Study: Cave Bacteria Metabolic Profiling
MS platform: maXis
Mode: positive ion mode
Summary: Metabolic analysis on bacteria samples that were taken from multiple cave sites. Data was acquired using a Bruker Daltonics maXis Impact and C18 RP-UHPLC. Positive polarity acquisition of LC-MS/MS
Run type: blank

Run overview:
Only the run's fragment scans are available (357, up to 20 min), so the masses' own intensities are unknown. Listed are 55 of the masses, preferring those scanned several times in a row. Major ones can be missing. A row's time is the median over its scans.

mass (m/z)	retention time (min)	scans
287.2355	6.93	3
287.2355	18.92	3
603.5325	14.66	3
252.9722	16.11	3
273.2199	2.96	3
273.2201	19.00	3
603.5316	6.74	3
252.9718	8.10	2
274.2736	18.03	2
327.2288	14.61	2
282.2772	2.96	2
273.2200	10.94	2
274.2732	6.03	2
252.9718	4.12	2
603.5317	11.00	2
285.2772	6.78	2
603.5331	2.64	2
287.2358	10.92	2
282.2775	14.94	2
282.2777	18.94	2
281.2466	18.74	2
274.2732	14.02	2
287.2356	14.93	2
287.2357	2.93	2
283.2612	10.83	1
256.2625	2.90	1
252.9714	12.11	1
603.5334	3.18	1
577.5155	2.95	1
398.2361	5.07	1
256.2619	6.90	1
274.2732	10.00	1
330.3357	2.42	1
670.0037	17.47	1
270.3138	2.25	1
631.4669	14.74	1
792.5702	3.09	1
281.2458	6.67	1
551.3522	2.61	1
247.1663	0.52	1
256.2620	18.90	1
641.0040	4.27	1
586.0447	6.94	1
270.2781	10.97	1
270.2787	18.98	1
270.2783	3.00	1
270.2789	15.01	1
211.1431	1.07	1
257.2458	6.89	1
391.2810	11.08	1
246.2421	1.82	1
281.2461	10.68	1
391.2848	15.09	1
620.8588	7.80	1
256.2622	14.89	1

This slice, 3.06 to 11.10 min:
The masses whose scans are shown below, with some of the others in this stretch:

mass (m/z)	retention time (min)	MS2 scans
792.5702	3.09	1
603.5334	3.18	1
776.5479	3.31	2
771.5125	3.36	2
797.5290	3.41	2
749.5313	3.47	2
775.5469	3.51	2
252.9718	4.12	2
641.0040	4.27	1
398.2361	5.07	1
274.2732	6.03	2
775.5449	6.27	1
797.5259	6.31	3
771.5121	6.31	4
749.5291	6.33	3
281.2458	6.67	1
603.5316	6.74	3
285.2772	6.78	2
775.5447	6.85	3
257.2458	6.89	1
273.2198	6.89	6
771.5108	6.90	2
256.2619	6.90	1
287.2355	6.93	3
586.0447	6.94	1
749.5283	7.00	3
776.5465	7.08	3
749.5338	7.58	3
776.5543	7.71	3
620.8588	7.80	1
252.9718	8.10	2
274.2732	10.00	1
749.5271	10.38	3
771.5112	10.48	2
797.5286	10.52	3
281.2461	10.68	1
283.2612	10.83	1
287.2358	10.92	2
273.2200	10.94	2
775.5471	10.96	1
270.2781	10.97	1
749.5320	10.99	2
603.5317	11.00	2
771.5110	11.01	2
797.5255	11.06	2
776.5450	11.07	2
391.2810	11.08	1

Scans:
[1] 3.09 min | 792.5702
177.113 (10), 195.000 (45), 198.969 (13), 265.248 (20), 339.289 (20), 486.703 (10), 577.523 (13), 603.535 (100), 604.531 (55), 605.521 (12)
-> Best ion formula, uncertain: C42H83NO10P+. Confidence 0.81. Likely class: Glycerophospholipids.
Peak formulas, by exact mass:
339.289 C21H39O3+
577.523 C37H69O4+
603.535 C39H71O4+
604.531 C38H70NO4+

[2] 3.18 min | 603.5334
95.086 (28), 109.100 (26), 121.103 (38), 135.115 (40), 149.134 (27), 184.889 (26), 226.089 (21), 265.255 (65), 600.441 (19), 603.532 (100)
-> Ion formula C39H71O4+; adduct and structure open. Some main peaks are unassigned, so the spectrum may be mixed.

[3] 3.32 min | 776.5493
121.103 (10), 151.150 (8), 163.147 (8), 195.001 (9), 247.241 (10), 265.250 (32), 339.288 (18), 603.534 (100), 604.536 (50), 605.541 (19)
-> By mass alone: 151.150 C11H19+, 121.103 C9H13+. Formula: undetermined. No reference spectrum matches.

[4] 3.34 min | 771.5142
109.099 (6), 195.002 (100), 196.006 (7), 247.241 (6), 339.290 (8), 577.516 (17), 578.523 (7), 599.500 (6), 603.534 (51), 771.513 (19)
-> C40H77NaO10P+; most likely C40H77O10P as [M+Na]+. No structure assigned. Confidence 0.93.
Peak formulas, by exact mass:
195.002 C3H9NaO6P+
771.513 C40H77NaO10P+ (precursor)

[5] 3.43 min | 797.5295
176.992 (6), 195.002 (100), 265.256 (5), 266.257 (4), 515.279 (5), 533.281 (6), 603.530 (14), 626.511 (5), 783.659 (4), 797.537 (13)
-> Best ion formula, uncertain: C42H79NaO10P+.
Peak formulas, by exact mass:
176.992 C3H7NaO5P+
195.002 C3H9NaO6P+
265.256 C18H33O+
533.281 C24H47NaO9P+
797.537 C42H79NaO10P+ (precursor)

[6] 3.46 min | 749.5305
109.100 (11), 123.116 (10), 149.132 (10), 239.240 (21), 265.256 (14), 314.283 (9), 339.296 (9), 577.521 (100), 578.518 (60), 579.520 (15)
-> C40H78O10P+; most likely C40H77O10P as [M+H]+. No structure assigned. Confidence 0.91. Likely class: Glycerophospholipids.
Peak formulas, by exact mass:
109.100 C8H13+
123.116 C9H15+
149.132 C11H17+
577.521 C37H69O4+

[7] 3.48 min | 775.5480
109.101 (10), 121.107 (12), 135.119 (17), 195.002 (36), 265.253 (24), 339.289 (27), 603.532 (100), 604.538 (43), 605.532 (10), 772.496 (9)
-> Best ion formula, uncertain: C42H80O10P+.
Peak formulas, by exact mass:
109.101 C8H13+
265.253 C18H33O+
339.289 C21H39O3+

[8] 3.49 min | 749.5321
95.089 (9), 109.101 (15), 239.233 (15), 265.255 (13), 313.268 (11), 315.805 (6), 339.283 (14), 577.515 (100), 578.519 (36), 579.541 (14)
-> C40H78O10P+; most likely C40H77O10P as [M+H]+. No structure assigned. Confidence 0.89. Likely class: Glycerophospholipids.
Peak formulas, by exact mass:
109.101 C8H13+
265.255 C18H33O+
579.541 C37H71O4+

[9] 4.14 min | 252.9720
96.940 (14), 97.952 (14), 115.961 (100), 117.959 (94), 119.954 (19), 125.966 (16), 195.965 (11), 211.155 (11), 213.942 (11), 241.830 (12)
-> Reads as inorganic or metal-containing ion. This scan alone may not settle the call. Confidence 0.73.

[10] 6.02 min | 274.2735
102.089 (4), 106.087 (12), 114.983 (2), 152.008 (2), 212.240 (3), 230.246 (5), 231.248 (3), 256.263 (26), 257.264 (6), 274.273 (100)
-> C16H36NO2+; most likely C16H35NO2 as [M+H]+. No structure assigned. Confidence 0.81.
Peak formulas, by exact mass:
106.087 C4H12NO2+
212.240 C14H30N+ (C2H6O2 lost)
230.246 C14H32NO+ (C2H4O lost)
256.263 C16H34NO+ (H2O lost)
274.273 C16H36NO2+ (precursor)
Structure candidates, most likely first:
Palmitic acid, CCCCCCCCCCCCCCCC(=O)O as [M+NH4]+ (9%)
Lauryldiethanolamine, CCCCCCCCCCCCN(CCO)CCO as [M+H]+ (6%)
not listed (85%)

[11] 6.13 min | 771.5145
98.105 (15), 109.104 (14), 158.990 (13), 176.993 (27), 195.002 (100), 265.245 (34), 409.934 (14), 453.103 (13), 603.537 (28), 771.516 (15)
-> Best ion formula, uncertain: C40H77NaO10P+. This scan alone may not settle the call.

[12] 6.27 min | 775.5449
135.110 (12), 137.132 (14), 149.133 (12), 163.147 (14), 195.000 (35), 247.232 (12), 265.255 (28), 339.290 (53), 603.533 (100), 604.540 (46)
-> Best ion formula, uncertain: C42H80O10P+.
Peak formulas, by exact mass:
137.132 C10H17+
149.133 C11H17+
163.147 C12H19+
265.255 C18H33O+
339.290 C21H39O3+

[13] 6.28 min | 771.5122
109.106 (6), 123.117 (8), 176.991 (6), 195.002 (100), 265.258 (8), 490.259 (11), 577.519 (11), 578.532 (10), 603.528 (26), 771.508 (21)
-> C40H77NaO10P+; most likely C40H77O10P as [M+Na]+. No structure assigned. Confidence 0.72.
Peak formulas, by exact mass:
123.117 C9H15+
195.002 C3H9NaO6P+
771.508 C40H77NaO10P+ (precursor)

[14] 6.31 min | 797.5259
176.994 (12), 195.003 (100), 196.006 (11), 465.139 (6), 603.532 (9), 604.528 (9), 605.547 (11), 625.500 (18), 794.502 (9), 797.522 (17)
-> Best ion formula, uncertain: C42H79NaO10P+.
Peak formulas, by exact mass:
195.003 C3H9NaO6P+
797.522 C42H79NaO10P+ (precursor)

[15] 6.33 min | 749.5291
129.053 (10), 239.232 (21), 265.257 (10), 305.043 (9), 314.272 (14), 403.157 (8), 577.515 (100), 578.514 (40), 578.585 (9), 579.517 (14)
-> Best ion formula, uncertain: C40H78O10P+.
Peak formulas, by exact mass:
129.053 C6H9O3+

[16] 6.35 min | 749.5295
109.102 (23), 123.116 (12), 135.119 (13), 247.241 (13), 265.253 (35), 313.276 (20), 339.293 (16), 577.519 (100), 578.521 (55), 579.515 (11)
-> Best ion formula, uncertain: C40H78O10P+.
Peak formulas, by exact mass:
109.102 C8H13+
123.116 C9H15+
135.119 C10H15+
247.241 C18H31+
265.253 C18H33O+
313.276 C19H37O3+
339.293 C21H39O3+
577.519 C37H69O4+
579.515 C33H72O5P+

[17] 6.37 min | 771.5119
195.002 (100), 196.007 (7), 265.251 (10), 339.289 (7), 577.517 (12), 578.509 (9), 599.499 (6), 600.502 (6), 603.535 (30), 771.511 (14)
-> C40H77NaO10P+; most likely C40H77O10P as [M+Na]+. No structure assigned. Confidence 0.91. Likely class: Glycerophospholipids.

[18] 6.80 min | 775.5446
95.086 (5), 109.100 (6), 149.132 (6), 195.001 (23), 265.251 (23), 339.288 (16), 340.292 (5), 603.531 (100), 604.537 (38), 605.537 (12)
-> Best ion formula, uncertain: C42H80O10P+.
Peak formulas, by exact mass:
95.086 C7H11+
109.100 C8H13+
149.132 C11H17+
265.251 C18H33O+
339.288 C21H39O3+

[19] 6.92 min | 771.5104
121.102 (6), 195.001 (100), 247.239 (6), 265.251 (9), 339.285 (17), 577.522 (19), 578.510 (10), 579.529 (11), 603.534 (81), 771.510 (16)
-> C40H77NaO10P+; most likely C40H77O10P as [M+Na]+. No structure assigned. Confidence 0.92. Likely class: Glycerophospholipids.
Peak formulas, by exact mass:
121.102 C9H13+
771.510 C40H77NaO10P+ (precursor)

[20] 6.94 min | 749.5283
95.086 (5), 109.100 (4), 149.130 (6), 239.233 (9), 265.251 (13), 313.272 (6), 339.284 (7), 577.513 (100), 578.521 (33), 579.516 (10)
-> C40H78O10P+; most likely C40H77O10P as [M+H]+. No structure assigned. Confidence 0.95. Likely class: Glycerophospholipids.
Peak formulas, by exact mass:
95.086 C7H11+
109.100 C8H13+
265.251 C18H33O+
313.272 C19H37O3+

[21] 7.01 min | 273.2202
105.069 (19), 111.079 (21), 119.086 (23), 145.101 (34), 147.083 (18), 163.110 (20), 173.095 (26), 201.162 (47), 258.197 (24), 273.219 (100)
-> Ion formula C19H29O+; adduct and structure open. Confidence 0.95.
Peak formulas, by exact mass:
105.069 C8H9+
111.079 C7H11O+
119.086 C9H11+
145.101 C11H13+
173.095 C12H13O+
201.162 C15H21+ (C4H8O lost)
273.219 C19H29O+ (precursor)

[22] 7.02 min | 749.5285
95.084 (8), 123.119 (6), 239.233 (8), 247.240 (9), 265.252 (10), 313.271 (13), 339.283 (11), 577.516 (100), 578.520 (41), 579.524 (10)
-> C40H78O10P+; most likely C40H77O10P as [M+H]+. No structure assigned. Confidence 0.94. Likely class: Glycerophospholipids.
Peak formulas, by exact mass:
247.240 C18H31+
265.252 C18H33O+
313.271 C19H37O3+

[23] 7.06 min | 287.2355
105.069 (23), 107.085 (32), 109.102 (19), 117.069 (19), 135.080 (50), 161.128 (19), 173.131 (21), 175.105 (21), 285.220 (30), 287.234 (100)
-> Ion formula C20H31O+; adduct and structure open. Confidence 0.96.
Peak formulas, by exact mass:
105.069 C8H9+
107.085 C8H11+
109.102 C8H13+
117.069 C9H9+
135.080 C9H11O+
173.131 C13H17+
287.234 C20H31O+ (precursor)

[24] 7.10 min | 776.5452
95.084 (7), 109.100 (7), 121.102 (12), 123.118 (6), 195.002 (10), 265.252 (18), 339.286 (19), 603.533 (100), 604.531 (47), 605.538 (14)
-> By mass alone: 123.118 C9H15+, 121.102 C9H13+. Formula: undetermined. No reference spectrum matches. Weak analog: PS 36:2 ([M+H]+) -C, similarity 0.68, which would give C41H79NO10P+.

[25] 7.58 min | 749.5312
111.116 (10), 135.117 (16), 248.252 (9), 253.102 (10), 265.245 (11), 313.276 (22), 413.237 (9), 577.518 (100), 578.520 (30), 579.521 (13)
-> Best ion formula, uncertain: C40H78O10P+.
Peak formulas, by exact mass:
111.116 C8H15+
135.117 C10H15+
313.276 C19H37O3+

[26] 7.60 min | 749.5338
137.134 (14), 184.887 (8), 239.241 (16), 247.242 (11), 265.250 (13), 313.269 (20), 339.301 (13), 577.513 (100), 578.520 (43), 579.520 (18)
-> Best ion formula, uncertain: C40H78O10P+.
Peak formulas, by exact mass:
137.134 C10H17+
247.242 C18H31+
339.301 C25H39+

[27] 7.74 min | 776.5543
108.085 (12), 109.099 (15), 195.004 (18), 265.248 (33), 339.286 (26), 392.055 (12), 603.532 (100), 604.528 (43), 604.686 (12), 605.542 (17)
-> Formula: undetermined. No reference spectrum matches.

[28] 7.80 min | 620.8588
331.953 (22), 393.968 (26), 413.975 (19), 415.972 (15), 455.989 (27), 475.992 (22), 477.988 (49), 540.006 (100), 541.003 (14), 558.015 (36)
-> Reads as inorganic or metal-containing ion. Confidence 0.80.

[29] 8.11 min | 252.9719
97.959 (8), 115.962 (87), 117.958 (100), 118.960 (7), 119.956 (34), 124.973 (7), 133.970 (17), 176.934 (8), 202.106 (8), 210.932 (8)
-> Reads as inorganic or metal-containing ion. This scan alone may not settle the call. Confidence 0.73.

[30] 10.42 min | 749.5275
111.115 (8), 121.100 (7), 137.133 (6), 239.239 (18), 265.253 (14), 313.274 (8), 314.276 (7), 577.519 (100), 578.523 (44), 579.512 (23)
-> Best ion formula, uncertain: C40H78O10P+.
Peak formulas, by exact mass:
111.115 C8H15+
121.100 C9H13+
137.133 C10H17+
239.239 C16H31O+
265.253 C18H33O+
313.274 C19H37O3+
577.519 C37H69O4+
579.512 C33H72O5P+

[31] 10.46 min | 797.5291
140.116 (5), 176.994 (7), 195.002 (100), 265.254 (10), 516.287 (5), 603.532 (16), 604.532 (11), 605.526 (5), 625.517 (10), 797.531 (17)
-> C42H79NaO10P+; most likely C42H79O10P as [M+Na]+. No structure assigned. Confidence 0.90. Likely class: Glycerophospholipids.
Peak formulas, by exact mass:
195.002 C3H9NaO6P+
265.254 C18H33O+
797.531 C42H79NaO10P+ (precursor)

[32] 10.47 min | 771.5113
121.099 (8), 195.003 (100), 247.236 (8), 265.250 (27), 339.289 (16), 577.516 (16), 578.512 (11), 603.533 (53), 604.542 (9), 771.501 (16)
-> C40H77NaO10P+; most likely C40H77O10P as [M+Na]+. No structure assigned. Confidence 0.90. Likely class: Glycerophospholipids.
Peak formulas, by exact mass:
195.003 C3H9NaO6P+

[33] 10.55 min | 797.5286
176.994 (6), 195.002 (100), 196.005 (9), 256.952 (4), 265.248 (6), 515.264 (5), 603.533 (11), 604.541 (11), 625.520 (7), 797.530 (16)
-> C42H79NaO10P+; most likely C42H79O10P as [M+Na]+. No structure assigned. Confidence 0.83. Likely class: Glycerophospholipids.
Peak formulas, by exact mass:
265.248 C16H34NaO+
797.530 C42H79NaO10P+ (precursor)

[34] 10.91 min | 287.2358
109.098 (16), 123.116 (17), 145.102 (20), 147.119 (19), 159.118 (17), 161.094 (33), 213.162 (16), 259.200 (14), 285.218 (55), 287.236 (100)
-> Ion formula C20H31O+; adduct and structure open. Confidence 1.00.
Peak formulas, by exact mass:
123.116 C9H15+
145.102 C11H13+
159.118 C12H15+
161.094 C11H13O+
213.162 C16H21+ (C4H10O lost)
287.236 C20H31O+ (precursor)

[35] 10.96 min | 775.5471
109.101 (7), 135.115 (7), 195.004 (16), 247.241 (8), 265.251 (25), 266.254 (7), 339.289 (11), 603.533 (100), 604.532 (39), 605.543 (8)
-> Formula: undetermined. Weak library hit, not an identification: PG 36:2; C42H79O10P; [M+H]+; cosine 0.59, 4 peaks.

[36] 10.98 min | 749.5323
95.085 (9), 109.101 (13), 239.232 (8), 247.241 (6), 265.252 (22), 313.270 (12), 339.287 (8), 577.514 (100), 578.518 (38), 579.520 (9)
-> C40H78O10P+; most likely C40H77O10P as [M+H]+. No structure assigned. Confidence 0.93. Likely class: Glycerophospholipids.
Peak formulas, by exact mass:
95.085 C7H11+
109.101 C8H13+
247.241 C18H31+
265.252 C18H33O+
313.270 C19H37O3+
339.287 C21H39O3+

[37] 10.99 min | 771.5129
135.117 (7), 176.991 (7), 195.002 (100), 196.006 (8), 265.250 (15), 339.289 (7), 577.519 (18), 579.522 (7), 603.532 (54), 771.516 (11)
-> C40H77NaO10P+; most likely C40H77O10P as [M+Na]+. No structure assigned. Confidence 0.93. Likely class: Glycerophospholipids.
Peak formulas, by exact mass:
135.117 C10H15+
176.991 C3H7NaO5P+
265.250 C16H34NaO+
771.516 C40H77NaO10P+ (precursor)

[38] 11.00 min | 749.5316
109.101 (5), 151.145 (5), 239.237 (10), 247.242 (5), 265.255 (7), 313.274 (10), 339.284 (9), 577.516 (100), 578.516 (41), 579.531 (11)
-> C40H78O10P+; most likely C40H77O10P as [M+H]+. No structure assigned. Confidence 0.94. Likely class: Glycerophospholipids.
Peak formulas, by exact mass:
109.101 C8H13+
239.237 C16H31O+
247.242 C18H31+
265.255 C18H33O+
313.274 C19H37O3+

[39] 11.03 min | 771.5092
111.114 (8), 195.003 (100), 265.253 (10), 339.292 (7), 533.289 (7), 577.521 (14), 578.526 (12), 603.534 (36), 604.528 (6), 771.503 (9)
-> C40H77NaO10P+; most likely C40H77O10P as [M+Na]+. No structure assigned. Confidence 0.91.
Peak formulas, by exact mass:
195.003 C3H9NaO6P+
339.292 C21H39O3+

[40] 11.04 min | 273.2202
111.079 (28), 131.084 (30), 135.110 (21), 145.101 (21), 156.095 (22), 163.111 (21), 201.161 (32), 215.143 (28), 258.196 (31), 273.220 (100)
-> Ion formula C19H29O+; adduct and structure open. This scan alone may not settle the call.

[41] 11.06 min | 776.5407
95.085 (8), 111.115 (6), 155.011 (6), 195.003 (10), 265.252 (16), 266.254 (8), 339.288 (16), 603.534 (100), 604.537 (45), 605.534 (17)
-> By mass alone: 111.115 C8H15+. Formula: undetermined. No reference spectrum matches. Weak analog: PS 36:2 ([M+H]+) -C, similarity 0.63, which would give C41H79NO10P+.

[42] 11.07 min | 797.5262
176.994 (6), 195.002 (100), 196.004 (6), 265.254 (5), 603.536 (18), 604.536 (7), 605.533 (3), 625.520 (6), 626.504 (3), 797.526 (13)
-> Best ion formula, uncertain: C42H79NaO10P+.
Peak formulas, by exact mass:
195.002 C3H9NaO6P+
265.254 C18H33O+
797.526 C42H79NaO10P+ (precursor)

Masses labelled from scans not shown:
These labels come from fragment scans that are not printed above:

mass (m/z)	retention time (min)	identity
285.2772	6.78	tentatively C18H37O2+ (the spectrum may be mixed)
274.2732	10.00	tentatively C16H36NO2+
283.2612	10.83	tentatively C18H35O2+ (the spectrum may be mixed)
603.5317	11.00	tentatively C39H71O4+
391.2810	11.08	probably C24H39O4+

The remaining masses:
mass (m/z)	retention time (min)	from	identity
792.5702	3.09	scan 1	tentatively C42H83NO10P+
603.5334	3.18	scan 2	probably C39H71O4+ (the spectrum may be mixed)
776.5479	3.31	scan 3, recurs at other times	unlabelled (perhaps background, or a peak's tail)
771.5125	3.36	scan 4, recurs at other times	probably C40H77O10P [M+Na]+ (perhaps background, or a peak's tail)
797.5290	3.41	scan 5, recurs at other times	tentatively C42H79NaO10P+ (perhaps background, or a peak's tail)
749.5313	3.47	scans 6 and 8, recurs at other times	probably C40H77O10P [M+H]+ (perhaps background, or a peak's tail)
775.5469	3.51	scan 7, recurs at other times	tentatively C42H80O10P+ (perhaps background, or a peak's tail)
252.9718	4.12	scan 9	probably an inorganic or metal-containing ion
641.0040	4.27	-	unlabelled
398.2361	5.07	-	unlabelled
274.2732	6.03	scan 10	probably C16H35NO2 [M+H]+
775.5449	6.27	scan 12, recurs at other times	tentatively C42H80O10P+ (perhaps background, or a peak's tail)
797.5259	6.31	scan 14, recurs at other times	tentatively C42H79NaO10P+ (perhaps background, or a peak's tail)
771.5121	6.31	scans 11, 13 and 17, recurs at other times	probably C40H77O10P [M+Na]+ (perhaps background, or a peak's tail)
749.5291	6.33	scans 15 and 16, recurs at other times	tentatively C40H78O10P+ (perhaps background, or a peak's tail)
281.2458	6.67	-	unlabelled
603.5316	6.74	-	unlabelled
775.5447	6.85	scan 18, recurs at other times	tentatively C42H80O10P+ (perhaps background, or a peak's tail)
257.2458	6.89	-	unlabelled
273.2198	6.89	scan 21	C19H29O+
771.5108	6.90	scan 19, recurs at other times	probably C40H77O10P [M+Na]+ (perhaps background, or a peak's tail)
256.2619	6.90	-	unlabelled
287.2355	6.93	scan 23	C20H31O+
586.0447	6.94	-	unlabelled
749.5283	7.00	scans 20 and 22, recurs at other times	probably C40H77O10P [M+H]+ (perhaps background, or a peak's tail)
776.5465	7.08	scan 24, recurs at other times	unlabelled (perhaps background, or a peak's tail)
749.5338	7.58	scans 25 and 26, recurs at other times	tentatively C40H78O10P+ (perhaps background, or a peak's tail)
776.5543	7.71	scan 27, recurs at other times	unlabelled (perhaps background, or a peak's tail)
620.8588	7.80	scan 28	probably an inorganic or metal-containing ion
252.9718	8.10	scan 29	probably an inorganic or metal-containing ion
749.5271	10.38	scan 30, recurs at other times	tentatively C40H78O10P+ (perhaps background, or a peak's tail)
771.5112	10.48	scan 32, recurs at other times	probably C40H77O10P [M+Na]+ (perhaps background, or a peak's tail)
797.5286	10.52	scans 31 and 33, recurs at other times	probably C42H79O10P [M+Na]+ (perhaps background, or a peak's tail)
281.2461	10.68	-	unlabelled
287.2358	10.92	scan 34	C20H31O+
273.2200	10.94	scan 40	probably C19H29O+
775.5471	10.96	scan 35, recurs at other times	unlabelled (perhaps background, or a peak's tail)
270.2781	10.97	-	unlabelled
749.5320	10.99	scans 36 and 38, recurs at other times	probably C40H77O10P [M+H]+ (perhaps background, or a peak's tail)
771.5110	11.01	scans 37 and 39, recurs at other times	probably C40H77O10P [M+Na]+ (perhaps background, or a peak's tail)
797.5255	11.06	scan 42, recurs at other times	tentatively C42H79NaO10P+ (perhaps background, or a peak's tail)
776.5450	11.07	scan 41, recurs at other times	unlabelled (perhaps background, or a peak's tail)